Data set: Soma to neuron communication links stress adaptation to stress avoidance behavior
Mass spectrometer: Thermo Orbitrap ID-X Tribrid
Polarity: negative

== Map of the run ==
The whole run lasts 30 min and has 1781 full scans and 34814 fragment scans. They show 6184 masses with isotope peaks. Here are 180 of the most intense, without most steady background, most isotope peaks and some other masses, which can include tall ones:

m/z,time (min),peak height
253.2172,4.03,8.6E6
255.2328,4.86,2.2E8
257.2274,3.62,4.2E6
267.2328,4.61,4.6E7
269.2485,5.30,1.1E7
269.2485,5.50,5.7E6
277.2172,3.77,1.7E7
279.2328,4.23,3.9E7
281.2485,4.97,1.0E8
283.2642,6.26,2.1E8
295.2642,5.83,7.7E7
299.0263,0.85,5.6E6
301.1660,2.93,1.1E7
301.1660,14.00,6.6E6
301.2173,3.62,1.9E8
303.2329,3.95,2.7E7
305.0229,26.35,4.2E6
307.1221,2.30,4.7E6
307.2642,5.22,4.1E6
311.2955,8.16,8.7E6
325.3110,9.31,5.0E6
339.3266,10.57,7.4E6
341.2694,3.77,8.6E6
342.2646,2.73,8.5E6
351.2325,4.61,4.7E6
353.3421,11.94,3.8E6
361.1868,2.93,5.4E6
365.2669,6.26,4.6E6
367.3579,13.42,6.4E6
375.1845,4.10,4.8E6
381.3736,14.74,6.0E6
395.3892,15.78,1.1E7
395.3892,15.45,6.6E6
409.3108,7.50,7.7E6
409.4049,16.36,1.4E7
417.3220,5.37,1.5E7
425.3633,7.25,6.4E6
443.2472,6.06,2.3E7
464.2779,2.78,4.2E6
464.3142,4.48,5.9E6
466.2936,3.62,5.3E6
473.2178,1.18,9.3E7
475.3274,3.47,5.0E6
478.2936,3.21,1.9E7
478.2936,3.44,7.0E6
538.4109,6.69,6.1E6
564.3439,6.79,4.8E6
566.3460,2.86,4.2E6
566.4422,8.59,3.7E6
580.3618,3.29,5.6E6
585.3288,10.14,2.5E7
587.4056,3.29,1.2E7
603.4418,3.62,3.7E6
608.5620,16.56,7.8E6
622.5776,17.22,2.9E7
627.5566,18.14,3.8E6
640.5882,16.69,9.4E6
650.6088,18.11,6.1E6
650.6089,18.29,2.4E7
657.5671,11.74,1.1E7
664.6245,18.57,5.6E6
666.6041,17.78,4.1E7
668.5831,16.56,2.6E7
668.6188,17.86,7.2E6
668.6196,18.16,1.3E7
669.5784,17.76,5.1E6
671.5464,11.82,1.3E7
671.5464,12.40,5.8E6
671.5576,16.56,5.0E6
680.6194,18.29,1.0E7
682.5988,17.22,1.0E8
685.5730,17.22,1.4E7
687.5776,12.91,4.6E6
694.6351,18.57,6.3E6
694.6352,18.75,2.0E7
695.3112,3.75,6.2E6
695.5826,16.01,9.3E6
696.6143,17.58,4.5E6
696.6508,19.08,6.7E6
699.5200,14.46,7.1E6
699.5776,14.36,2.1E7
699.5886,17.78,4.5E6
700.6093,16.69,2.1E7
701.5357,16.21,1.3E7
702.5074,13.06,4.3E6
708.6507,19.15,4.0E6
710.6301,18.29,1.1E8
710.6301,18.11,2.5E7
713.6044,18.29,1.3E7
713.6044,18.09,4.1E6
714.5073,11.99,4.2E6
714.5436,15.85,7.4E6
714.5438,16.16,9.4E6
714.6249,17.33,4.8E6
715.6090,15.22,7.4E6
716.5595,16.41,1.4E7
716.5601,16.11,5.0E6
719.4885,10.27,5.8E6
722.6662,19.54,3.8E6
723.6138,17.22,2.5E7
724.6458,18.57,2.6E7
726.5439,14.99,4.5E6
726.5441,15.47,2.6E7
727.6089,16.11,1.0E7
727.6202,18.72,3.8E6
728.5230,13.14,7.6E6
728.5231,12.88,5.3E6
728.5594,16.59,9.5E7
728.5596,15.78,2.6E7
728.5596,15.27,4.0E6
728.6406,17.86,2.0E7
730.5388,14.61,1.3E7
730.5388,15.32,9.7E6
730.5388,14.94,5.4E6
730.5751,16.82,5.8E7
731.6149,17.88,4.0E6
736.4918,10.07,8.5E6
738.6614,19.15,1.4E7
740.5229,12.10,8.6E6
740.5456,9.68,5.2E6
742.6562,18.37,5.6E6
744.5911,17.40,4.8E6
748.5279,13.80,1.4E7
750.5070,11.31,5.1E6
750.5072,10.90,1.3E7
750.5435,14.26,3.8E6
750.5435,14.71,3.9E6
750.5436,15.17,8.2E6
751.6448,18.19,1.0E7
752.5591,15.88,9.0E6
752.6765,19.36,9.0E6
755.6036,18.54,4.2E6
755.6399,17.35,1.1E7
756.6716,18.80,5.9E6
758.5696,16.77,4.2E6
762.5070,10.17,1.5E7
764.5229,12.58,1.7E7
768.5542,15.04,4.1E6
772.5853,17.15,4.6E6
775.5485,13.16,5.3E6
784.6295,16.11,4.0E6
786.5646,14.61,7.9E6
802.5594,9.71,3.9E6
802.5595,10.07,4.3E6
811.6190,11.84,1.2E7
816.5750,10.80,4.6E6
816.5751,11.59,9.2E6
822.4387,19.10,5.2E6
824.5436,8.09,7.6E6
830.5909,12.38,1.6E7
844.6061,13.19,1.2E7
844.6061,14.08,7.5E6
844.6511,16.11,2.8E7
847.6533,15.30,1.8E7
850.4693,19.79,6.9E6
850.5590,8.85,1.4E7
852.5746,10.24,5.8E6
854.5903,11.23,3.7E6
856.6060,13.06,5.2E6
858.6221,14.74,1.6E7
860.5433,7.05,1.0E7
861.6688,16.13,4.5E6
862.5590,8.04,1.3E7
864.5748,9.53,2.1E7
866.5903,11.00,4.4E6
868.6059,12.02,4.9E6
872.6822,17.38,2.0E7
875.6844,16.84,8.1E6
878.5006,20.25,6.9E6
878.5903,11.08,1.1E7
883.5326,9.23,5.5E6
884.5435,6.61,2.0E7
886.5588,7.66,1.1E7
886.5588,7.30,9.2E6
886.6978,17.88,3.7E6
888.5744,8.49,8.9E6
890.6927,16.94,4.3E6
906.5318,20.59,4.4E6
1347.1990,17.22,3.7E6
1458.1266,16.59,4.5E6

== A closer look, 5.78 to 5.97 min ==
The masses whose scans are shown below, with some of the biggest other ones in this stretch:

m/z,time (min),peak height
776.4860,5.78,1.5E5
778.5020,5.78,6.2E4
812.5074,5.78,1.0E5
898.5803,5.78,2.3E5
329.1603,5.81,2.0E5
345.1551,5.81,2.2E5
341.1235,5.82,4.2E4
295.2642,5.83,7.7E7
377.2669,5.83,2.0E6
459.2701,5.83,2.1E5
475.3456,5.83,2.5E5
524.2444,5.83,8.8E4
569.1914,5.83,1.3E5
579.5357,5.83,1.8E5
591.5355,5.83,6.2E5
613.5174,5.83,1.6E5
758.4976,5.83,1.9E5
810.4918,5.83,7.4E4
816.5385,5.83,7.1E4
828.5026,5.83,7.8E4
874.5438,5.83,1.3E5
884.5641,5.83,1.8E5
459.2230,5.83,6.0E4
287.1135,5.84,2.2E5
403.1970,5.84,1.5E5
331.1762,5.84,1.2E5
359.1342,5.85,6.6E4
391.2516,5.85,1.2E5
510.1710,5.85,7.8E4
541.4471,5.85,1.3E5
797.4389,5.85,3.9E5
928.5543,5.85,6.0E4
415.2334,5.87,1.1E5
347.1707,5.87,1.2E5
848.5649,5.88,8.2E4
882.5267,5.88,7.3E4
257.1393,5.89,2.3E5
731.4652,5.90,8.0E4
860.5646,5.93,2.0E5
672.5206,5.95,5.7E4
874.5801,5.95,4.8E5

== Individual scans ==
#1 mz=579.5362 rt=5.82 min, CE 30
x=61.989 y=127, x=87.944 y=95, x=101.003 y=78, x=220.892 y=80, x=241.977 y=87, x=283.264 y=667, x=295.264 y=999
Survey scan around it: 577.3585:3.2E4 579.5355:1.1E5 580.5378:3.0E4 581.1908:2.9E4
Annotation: Composition C37H71O4-; not identified further. (p = 0.99).
Fragment ions:
283.264 C18H35O2-
295.264 C19H35O2-

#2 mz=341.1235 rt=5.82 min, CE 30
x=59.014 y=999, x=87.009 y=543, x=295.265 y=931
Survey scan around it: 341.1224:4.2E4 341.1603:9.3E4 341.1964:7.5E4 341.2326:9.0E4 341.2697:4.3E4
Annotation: Best ion formula, uncertain: C16H21O8-. (p = 0.72) The spectrum may be mixed.
Fragment ions:
59.014 C2H3O2-
87.009 C3H3O3-

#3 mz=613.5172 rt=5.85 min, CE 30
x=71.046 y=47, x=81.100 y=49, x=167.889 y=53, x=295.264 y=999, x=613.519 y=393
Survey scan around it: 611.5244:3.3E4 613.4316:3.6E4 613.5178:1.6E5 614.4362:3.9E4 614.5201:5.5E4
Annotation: Composition C38H70NaO4-; not identified further. This ion alone may not settle the call. (p = 0.92).
Fragment ions:
295.264 C19H35O2-
613.519 precursor

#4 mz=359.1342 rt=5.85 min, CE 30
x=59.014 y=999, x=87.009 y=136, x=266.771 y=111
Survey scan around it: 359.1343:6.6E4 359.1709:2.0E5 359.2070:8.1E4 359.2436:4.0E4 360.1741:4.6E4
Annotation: Composition C16H23O9-; not identified further. (p = 0.92).
Fragment ions:
59.014 C2H3O2-
87.009 C3H3O3-

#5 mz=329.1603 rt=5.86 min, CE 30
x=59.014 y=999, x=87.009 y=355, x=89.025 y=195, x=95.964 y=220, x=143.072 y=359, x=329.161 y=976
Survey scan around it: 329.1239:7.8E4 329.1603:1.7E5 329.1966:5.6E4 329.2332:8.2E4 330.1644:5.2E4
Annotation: Composition C16H25O7-; not identified further. (p = 0.91).
Fragment ions:
59.014 C2H3O2-
87.009 C3H3O3-
89.025 C3H5O3-
143.072 C7H11O3- loss of C9H14O4
329.161 precursor

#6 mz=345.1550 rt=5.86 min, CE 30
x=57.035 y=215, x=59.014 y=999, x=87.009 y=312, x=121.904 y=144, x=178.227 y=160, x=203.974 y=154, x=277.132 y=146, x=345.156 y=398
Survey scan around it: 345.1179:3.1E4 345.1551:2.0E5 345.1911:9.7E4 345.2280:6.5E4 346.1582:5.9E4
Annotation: Composition C16H25O8-; not identified further. (p = 0.97).
Fragment ions:
57.035 C3H5O-
59.014 C2H3O2-
87.009 C3H3O3-
345.156 precursor

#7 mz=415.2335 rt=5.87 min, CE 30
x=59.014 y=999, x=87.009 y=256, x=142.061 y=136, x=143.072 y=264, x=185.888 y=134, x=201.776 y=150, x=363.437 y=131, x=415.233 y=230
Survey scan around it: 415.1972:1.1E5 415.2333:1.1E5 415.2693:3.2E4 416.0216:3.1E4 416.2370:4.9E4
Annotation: Composition C21H35O8-; not identified further. (p = 0.98).
Fragment ions:
59.014 C2H3O2-
87.009 C3H3O3-
143.072 C7H11O3-
415.233 precursor

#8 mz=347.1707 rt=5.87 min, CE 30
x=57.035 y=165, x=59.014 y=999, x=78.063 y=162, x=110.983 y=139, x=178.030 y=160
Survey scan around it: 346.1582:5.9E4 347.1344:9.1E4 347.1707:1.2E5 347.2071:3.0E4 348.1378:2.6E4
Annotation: Composition C16H27O8-; not identified further. (p = 0.93).
Fragment ions:
57.035 C3H5O-
59.014 C2H3O2-

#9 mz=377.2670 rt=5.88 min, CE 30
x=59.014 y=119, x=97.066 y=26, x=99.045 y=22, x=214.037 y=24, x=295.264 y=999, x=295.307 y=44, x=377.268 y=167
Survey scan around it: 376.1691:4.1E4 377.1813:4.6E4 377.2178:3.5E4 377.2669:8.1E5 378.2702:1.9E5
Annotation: Composition C21H38NaO4-; not identified further. This ion alone may not settle the call. (p = 0.95).
Fragment ions:
59.014 C2H3O2-
295.264 C19H35O2- loss of C2H3NaO2
377.268 precursor

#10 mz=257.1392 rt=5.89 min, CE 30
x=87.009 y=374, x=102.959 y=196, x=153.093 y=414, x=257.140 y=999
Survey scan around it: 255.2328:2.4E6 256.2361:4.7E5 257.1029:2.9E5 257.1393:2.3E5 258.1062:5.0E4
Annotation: Composition C13H21O5-; not identified further. (p = 0.96).
Fragment ions:
87.009 C3H3O3- loss of C10H18O2
153.093 C9H13O2- loss of C4H8O3
257.140 precursor

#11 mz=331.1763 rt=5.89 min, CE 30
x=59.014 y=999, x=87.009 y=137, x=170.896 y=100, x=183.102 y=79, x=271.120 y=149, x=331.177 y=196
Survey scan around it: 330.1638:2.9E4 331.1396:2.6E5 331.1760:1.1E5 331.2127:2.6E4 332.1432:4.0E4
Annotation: Composition C16H27O7-; not identified further. (p = 0.98).
Fragment ions:
59.014 C2H3O2-
87.009 C3H3O3-
183.102 C10H15O3- loss of C6H12O4
331.177 precursor

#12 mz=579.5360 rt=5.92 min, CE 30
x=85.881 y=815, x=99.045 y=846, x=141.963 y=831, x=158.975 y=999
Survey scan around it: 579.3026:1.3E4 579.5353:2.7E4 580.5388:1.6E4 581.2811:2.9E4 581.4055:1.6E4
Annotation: Likely inorganic or metal-containing ion. (p = 0.65)

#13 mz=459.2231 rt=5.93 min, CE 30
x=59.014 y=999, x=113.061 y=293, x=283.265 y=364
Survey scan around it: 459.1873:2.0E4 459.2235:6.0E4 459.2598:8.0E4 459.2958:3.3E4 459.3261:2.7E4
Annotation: Best ion formula, uncertain: C22H35O10-. This ion alone may not settle the call. (p = 0.82) The spectrum may be mixed.
Fragment ions:
59.014 C2H3O2-
113.061 C6H9O2-

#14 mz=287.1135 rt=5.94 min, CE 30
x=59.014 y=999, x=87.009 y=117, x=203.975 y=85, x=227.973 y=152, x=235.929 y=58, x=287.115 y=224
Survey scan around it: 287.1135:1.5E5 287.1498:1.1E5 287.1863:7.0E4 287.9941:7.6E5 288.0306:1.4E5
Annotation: Best ion formula, uncertain: C13H19O7-. (p = 0.56) The spectrum may be mixed.
Fragment ions:
59.014 C2H3O2-
87.009 C3H3O3-
287.115 precursor

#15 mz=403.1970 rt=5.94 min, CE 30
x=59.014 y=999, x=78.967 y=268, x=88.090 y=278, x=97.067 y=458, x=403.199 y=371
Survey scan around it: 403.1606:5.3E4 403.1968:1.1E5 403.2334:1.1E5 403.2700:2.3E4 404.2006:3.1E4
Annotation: Composition C19H31O9-; not identified further. This scan alone may not settle the call. (p = 0.98) The spectrum may be mixed.
Fragment ions:
59.014 C2H3O2-
97.067 C6H9O-
403.199 precursor

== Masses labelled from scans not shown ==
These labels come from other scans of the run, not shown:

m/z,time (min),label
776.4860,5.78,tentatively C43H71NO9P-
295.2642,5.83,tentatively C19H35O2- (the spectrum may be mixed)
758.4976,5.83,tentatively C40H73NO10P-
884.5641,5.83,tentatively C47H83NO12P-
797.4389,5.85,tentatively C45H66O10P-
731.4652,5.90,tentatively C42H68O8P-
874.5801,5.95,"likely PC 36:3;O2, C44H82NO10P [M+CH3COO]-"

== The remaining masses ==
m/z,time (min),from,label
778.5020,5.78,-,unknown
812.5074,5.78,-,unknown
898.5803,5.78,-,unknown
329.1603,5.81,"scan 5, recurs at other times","C16H25O7- (perhaps background, or a peak's tail)"
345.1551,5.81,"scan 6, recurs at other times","C16H25O8- (perhaps background, or a peak's tail)"
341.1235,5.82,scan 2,tentatively C16H21O8- (the spectrum may be mixed)
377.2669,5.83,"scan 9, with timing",probably [M-H+CH3COONa]- of the molecule that gives 295.2642 (tentatively C19H36O2)
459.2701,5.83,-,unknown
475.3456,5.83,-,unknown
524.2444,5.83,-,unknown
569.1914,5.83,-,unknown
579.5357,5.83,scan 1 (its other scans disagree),C37H71O4-
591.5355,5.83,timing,probably [2M-H]- of the molecule that gives 295.2642 (tentatively C19H36O2)
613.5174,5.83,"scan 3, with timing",probably [2M+Na-2H]- of the molecule that gives 295.2642 (tentatively C19H36O2)
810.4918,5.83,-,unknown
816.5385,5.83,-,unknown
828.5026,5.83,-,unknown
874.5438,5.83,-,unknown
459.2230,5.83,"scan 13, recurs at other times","tentatively C22H35O10- (the spectrum may be mixed) (perhaps background, or a peak's tail)"
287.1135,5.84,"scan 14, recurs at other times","tentatively C13H19O7- (the spectrum may be mixed) (perhaps background, or a peak's tail)"
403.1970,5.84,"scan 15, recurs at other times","probably C19H31O9- (the spectrum may be mixed) (perhaps background, or a peak's tail)"
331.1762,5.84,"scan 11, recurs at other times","C16H27O7- (perhaps background, or a peak's tail)"
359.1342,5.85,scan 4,C16H23O9-
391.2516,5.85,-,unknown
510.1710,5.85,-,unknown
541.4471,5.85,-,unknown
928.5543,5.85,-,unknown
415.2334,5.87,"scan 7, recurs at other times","C21H35O8- (perhaps background, or a peak's tail)"
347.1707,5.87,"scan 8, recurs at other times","C16H27O8- (perhaps background, or a peak's tail)"
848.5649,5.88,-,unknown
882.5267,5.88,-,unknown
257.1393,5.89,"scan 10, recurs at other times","C13H21O5- (perhaps background, or a peak's tail)"
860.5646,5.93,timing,probably [M+HCOO]- of the molecule that gives 874.5801 (likely PC 36:3;O2)
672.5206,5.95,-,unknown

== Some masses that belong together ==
- At 5.83 min, 4 masses probably come from one molecule, C19H36O2: 295.2642 [M-H]-, 377.2669 [M-H+CH3COONa]-, 591.5355 [2M-H]- and 613.5174 [2M+Na-2H]-.
- At 5.95 min, 2 masses probably come from one molecule, likely PC 36:3;O2 (C44H82NO10P): 874.5801 [M+CH3COO]- and 860.5646 [M+HCOO]-.